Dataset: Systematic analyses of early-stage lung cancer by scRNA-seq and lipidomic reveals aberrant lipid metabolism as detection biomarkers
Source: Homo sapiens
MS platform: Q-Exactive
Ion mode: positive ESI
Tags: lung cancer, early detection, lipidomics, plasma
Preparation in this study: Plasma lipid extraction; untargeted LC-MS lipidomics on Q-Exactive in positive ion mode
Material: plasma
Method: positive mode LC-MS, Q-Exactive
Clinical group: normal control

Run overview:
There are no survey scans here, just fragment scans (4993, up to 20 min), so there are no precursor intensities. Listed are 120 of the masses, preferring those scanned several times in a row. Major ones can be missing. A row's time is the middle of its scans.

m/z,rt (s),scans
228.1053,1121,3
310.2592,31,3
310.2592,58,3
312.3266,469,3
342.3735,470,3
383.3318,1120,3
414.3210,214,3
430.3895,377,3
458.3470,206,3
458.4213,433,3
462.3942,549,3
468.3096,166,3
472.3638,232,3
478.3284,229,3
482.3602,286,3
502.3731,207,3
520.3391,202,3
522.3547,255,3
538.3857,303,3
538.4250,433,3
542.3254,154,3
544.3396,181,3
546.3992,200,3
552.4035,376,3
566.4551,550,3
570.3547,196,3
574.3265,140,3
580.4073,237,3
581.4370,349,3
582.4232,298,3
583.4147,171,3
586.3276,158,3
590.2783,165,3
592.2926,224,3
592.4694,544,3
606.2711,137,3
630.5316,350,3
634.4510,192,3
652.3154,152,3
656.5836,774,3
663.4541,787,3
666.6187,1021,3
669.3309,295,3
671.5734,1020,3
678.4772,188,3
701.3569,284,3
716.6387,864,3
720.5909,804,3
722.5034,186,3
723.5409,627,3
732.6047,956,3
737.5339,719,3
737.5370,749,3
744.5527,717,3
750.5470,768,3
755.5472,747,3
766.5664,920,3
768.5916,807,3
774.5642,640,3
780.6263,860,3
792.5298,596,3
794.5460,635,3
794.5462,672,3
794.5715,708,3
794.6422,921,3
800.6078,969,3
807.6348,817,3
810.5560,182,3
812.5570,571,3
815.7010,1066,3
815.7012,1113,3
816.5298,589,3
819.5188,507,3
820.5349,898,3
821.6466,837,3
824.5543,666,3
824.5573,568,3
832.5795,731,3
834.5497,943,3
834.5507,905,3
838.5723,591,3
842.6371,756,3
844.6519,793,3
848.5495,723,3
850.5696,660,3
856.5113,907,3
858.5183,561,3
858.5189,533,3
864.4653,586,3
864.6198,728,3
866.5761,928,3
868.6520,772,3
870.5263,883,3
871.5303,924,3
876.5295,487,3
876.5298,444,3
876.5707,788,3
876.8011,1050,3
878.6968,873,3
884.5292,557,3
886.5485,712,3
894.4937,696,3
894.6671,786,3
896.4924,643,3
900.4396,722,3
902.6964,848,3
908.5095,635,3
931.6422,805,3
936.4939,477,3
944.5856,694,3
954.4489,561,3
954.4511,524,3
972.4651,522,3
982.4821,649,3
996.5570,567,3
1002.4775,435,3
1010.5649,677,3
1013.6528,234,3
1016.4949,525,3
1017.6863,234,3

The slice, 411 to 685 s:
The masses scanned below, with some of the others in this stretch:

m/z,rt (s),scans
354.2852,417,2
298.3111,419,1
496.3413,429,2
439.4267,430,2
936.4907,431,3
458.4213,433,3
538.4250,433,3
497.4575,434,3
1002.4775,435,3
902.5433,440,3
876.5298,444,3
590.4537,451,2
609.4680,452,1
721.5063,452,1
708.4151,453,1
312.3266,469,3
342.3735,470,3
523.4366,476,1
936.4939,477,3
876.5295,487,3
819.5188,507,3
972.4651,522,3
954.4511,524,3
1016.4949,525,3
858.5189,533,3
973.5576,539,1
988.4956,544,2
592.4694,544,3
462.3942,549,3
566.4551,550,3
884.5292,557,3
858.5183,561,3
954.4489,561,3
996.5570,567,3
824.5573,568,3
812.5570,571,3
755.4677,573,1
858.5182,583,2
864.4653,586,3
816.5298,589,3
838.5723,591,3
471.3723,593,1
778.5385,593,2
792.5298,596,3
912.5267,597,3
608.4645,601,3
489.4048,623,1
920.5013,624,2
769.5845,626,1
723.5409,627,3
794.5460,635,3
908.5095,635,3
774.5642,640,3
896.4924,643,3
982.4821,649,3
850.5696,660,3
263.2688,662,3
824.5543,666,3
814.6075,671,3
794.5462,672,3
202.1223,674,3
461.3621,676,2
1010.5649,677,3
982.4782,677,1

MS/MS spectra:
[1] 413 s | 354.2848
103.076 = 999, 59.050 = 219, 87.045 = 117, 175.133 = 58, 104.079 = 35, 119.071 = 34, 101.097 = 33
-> C17H40NO6+; most likely C17H36O6 as [M+NH4]+. No structure assigned. Class: Organooxygen compounds.
Peak assignments:
  59.050: C3H7O+
  87.045: C4H7O2+
  103.076: C5H11O2+
  175.133: C9H19O3+
Possible structures for C17H36O6 [M+NH4]+ (probability):
  CCCCOCCOCCOCOCCOCCOCCCC: 42%
  something else: 58%

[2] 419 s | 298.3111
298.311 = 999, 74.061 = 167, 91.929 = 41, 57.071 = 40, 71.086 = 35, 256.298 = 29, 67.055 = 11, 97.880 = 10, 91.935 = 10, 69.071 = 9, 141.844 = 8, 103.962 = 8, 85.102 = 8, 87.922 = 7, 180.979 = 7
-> C19H40NO+; most likely C19H39NO as [M+H]+. No structure assigned.
Peak assignments:
  57.071: C4H9+
  67.055: C5H7+
  69.071: C5H9+
  71.086: C5H11+
  74.061: C3H8NO+
  85.102: C6H13+
  298.311: C19H40NO+ precursor
Possible structures for C19H39NO [M+H]+ (probability):
  N-hexadecyl-N-methylacetamide, CCCCCCCCCCCCCCCCN(C)C(C)=O: 18%
  something else: 82%

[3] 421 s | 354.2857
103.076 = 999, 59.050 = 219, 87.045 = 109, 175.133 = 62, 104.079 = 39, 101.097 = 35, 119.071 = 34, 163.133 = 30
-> C17H40NO6+; most likely C17H36O6 as [M+NH4]+. No structure assigned. Class: Organooxygen compounds.
Peak assignments:
  59.050: C3H7O+
  87.045: C4H7O2+
  103.076: C5H11O2+
  175.133: C9H19O3+
Possible structures for C17H36O6 [M+NH4]+ (probability):
  CCCCOCCOCCOCOCCOCCOCCCC: 42%
  something else: 58%

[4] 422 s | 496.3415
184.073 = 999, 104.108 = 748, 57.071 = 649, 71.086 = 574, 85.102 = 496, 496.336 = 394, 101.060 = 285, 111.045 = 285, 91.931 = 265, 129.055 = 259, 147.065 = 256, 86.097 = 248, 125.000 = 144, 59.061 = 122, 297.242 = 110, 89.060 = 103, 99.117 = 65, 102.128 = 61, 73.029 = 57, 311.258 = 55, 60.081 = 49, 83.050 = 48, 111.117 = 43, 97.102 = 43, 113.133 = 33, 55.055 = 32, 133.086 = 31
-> Fragments are those of a lysophosphatidylcholine. Mass fits LPC 16:0, C24H50NO7P, as [M+H]+. The spectrum gives chain length, not branching or attachment site.
Peak assignments:
  57.071: C4H9+
  60.081: C3H10N+
  71.086: C5H11+
  73.029: C3H5O2+
  83.050: C5H7O+
  85.102: C6H13+
  86.097: C5H12N+
  97.102: C7H13+
  99.117: C7H15+
  101.060: C5H9O2+
  102.128: C6H16N+
  104.108: C5H14NO+
  111.045: C6H7O2+
  111.117: C8H15+
  125.000: C2H6O4P+
  129.055: C6H9O3+
  147.065: C6H11O4+
  297.242: C18H33O3+
  311.258: C19H35O3+
  496.336: C24H51NO7P+ precursor

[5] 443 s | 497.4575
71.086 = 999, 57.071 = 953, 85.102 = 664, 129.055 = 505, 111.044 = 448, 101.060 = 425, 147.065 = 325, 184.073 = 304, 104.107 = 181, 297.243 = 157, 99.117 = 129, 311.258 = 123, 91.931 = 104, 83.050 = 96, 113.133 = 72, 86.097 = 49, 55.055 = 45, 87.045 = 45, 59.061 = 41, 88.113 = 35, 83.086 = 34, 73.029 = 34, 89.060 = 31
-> Fragments with one fitting formula: 113.133 C8H17+, 104.107 C5H14NO+, 99.117 C7H15+, 85.102 C6H13+, 71.086 C5H11+, 57.071 C4H9+.

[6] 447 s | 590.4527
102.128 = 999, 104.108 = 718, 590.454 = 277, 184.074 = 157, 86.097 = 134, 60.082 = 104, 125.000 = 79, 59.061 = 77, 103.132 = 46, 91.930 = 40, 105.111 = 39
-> Likely the lipid LPC O-24:2 (C32H64NO6P, [M+H]+).
Peak assignments:
  60.082: C3H10N+
  86.097: C5H12N+
  102.128: C6H16N+
  104.108: C5H14NO+
  125.000: C2H6O4P+
  590.454: C32H65NO6P+ precursor

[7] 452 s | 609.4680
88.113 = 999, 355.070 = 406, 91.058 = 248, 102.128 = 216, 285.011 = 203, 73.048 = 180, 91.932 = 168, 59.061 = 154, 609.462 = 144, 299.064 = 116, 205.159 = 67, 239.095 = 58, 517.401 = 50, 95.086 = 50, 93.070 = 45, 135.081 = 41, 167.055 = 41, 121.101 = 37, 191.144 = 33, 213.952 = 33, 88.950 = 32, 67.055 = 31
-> Fragments with one fitting formula: 102.128 C6H16N+, 88.113 C5H14N+, 59.061 C2H7N2+.

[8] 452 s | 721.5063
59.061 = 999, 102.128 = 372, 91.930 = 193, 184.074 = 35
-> Fragments with one fitting formula: 102.128 C6H16N+, 59.061 C2H7N2+.

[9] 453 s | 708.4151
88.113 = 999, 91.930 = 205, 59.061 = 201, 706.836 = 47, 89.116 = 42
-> Fragments with one fitting formula: 88.113 C5H14N+, 59.061 C2H7N2+.

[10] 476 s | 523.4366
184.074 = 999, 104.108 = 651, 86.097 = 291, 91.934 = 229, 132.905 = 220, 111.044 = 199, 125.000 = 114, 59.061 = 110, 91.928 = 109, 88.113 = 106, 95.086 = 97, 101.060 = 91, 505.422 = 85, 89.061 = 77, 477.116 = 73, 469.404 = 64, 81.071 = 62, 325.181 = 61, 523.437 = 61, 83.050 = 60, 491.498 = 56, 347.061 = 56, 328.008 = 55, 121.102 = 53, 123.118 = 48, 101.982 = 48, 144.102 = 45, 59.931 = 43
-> Fragments with one fitting formula: 121.102 C9H13+, 104.108 C5H14NO+, 95.086 C7H11+, 89.061 C4H9O2+, 88.113 C5H14N+, 86.097 C5H12N+, 81.071 C6H9+, 59.061 C2H7N2+.

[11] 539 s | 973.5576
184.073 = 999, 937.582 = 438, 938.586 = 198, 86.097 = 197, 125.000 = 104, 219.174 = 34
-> Neutral losses: HCl to 937.582. Fragments with one fitting formula: 86.097 C5H12N+.

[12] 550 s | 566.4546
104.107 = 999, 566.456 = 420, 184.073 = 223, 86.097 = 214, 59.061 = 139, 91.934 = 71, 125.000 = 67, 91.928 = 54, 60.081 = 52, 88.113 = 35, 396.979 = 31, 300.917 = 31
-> Likely the lipid PC O-22:0 (C30H64NO6P, [M+H]+).
Peak assignments:
  60.081: C3H10N+
  86.097: C5H12N+
  104.107: C5H14NO+
  125.000: C2H6O4P+
  566.456: C30H65NO6P+ precursor

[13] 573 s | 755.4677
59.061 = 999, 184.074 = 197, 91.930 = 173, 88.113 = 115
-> Fragments with one fitting formula: 88.113 C5H14N+, 59.061 C2H7N2+.

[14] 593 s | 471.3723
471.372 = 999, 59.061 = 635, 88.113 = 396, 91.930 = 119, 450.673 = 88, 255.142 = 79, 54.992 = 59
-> Fragments with one fitting formula: 88.113 C5H14N+, 59.061 C2H7N2+.

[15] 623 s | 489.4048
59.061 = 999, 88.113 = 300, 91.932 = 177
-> Candidate ion formulas, none certain: C30H53N2O3+ 0.63. If right, neutral C30H52N2O3, [M+H]+. Assuming C30H53N2O3+: assigned product ions: 88.113 C5H14N+, 59.061 C2H7N2+.

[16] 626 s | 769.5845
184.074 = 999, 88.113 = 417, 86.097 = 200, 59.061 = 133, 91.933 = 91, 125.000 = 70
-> Fragments with one fitting formula: 88.113 C5H14N+, 86.097 C5H12N+, 59.061 C2H7N2+.

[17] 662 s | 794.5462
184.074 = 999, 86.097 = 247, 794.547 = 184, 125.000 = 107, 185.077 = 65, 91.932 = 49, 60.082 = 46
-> Best ion formula, uncertain: C45H79NO8P+.

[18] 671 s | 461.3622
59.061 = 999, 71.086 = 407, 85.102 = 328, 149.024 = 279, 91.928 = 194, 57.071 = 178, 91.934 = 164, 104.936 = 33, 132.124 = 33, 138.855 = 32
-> Composition C29H49O4+; not identified further. A better scan would help confirm this. Much of the strong signal is not assigned to this ion.

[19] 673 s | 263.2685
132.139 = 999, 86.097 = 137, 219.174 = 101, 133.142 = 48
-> Best ion formula, uncertain: C14H35N2O2+.
Peak assignments:
  86.097: C5H12N+
  132.139: C7H18NO+ (C7H17NO lost)

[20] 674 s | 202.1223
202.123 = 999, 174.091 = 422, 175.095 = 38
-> [M+H]+ of C13H15NO; best candidate, uncertain: 6-ethoxy-2,4-dimethylquinoline, CCOc1ccc2nc(C)cc(C)c2c1.
Peak assignments:
  174.091: C11H12NO+ (C2H4 lost)
  202.123: C13H16NO+ precursor
Possible structures for C13H15NO [M+H]+ (probability):
  6-ethoxy-2,4-dimethylquinoline, CCOc1ccc2nc(C)cc(C)c2c1: 66%
  something else: 34%

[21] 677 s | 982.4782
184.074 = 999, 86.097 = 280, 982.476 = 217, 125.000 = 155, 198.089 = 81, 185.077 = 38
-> Best ion formula, uncertain: C49H79KNNaO13P+. This ion alone may not settle the call.
Peak assignments:
  86.097: C5H12N+
  982.476: C49H79KNNaO13P+ precursor

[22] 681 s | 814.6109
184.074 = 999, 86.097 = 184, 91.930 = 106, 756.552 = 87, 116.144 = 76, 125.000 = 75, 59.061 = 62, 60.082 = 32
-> Fragments with one fitting formula: 116.144 C7H18N+, 86.097 C5H12N+, 59.061 C2H7N2+.

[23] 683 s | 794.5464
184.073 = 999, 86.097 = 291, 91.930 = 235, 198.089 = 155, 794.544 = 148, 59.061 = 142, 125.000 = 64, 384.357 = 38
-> Best ion formula, uncertain: C45H79NO8P+. What was isolated is the M+2 isotope of that ion.

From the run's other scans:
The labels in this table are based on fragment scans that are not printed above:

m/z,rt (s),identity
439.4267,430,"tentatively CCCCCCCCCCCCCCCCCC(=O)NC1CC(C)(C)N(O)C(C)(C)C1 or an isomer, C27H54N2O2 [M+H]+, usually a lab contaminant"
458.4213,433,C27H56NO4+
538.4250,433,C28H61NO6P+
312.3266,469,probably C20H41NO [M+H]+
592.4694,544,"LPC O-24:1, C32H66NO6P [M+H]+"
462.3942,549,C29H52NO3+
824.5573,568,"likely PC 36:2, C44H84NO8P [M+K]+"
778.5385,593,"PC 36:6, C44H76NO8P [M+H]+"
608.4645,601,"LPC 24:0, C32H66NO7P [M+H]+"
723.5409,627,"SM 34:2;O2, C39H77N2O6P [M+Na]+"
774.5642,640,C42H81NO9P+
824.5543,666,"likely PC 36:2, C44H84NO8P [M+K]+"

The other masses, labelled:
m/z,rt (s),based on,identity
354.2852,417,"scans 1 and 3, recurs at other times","probably C17H36O6 [M+NH4]+ (perhaps background, or a peak's tail)"
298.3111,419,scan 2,probably C19H39NO [M+H]+
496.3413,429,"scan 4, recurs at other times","LPC 16:0, C24H50NO7P [M+H]+ (perhaps background, or a peak's tail)"
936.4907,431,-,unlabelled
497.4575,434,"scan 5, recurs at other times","unlabelled (perhaps background, or a peak's tail)"
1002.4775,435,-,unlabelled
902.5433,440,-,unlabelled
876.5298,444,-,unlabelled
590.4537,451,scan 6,"likely LPC O-24:2, C32H64NO6P [M+H]+"
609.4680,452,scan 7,unlabelled
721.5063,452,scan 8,unlabelled
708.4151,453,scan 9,unlabelled
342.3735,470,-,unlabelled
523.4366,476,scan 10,unlabelled
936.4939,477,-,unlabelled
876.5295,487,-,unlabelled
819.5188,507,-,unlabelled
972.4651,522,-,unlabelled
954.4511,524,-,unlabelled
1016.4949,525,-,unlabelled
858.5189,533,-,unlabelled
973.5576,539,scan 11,unlabelled
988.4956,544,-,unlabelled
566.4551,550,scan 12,"likely PC O-22:0, C30H64NO6P [M+H]+"
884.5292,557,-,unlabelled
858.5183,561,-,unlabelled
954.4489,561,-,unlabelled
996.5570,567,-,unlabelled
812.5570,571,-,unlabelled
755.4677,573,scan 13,unlabelled
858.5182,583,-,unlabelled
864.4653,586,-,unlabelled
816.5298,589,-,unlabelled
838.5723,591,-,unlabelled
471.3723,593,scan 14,unlabelled
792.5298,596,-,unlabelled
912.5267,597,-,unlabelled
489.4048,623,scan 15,unlabelled
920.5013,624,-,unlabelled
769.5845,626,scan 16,unlabelled
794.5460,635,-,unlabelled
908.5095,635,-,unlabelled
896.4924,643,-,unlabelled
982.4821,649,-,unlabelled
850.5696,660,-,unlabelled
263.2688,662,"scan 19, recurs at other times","tentatively C14H35N2O2+ (perhaps background, or a peak's tail)"
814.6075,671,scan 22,unlabelled
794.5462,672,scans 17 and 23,perhaps an isotope peak of C45H79NO8P+
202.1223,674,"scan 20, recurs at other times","tentatively 6-ethoxy-2,4-dimethylquinoline, C13H15NO [M+H]+ (perhaps background, or a peak's tail)"
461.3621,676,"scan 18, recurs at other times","probably C29H49O4+ (the spectrum may be mixed) (perhaps background, or a peak's tail)"
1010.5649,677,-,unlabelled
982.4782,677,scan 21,tentatively C49H79KNNaO13P+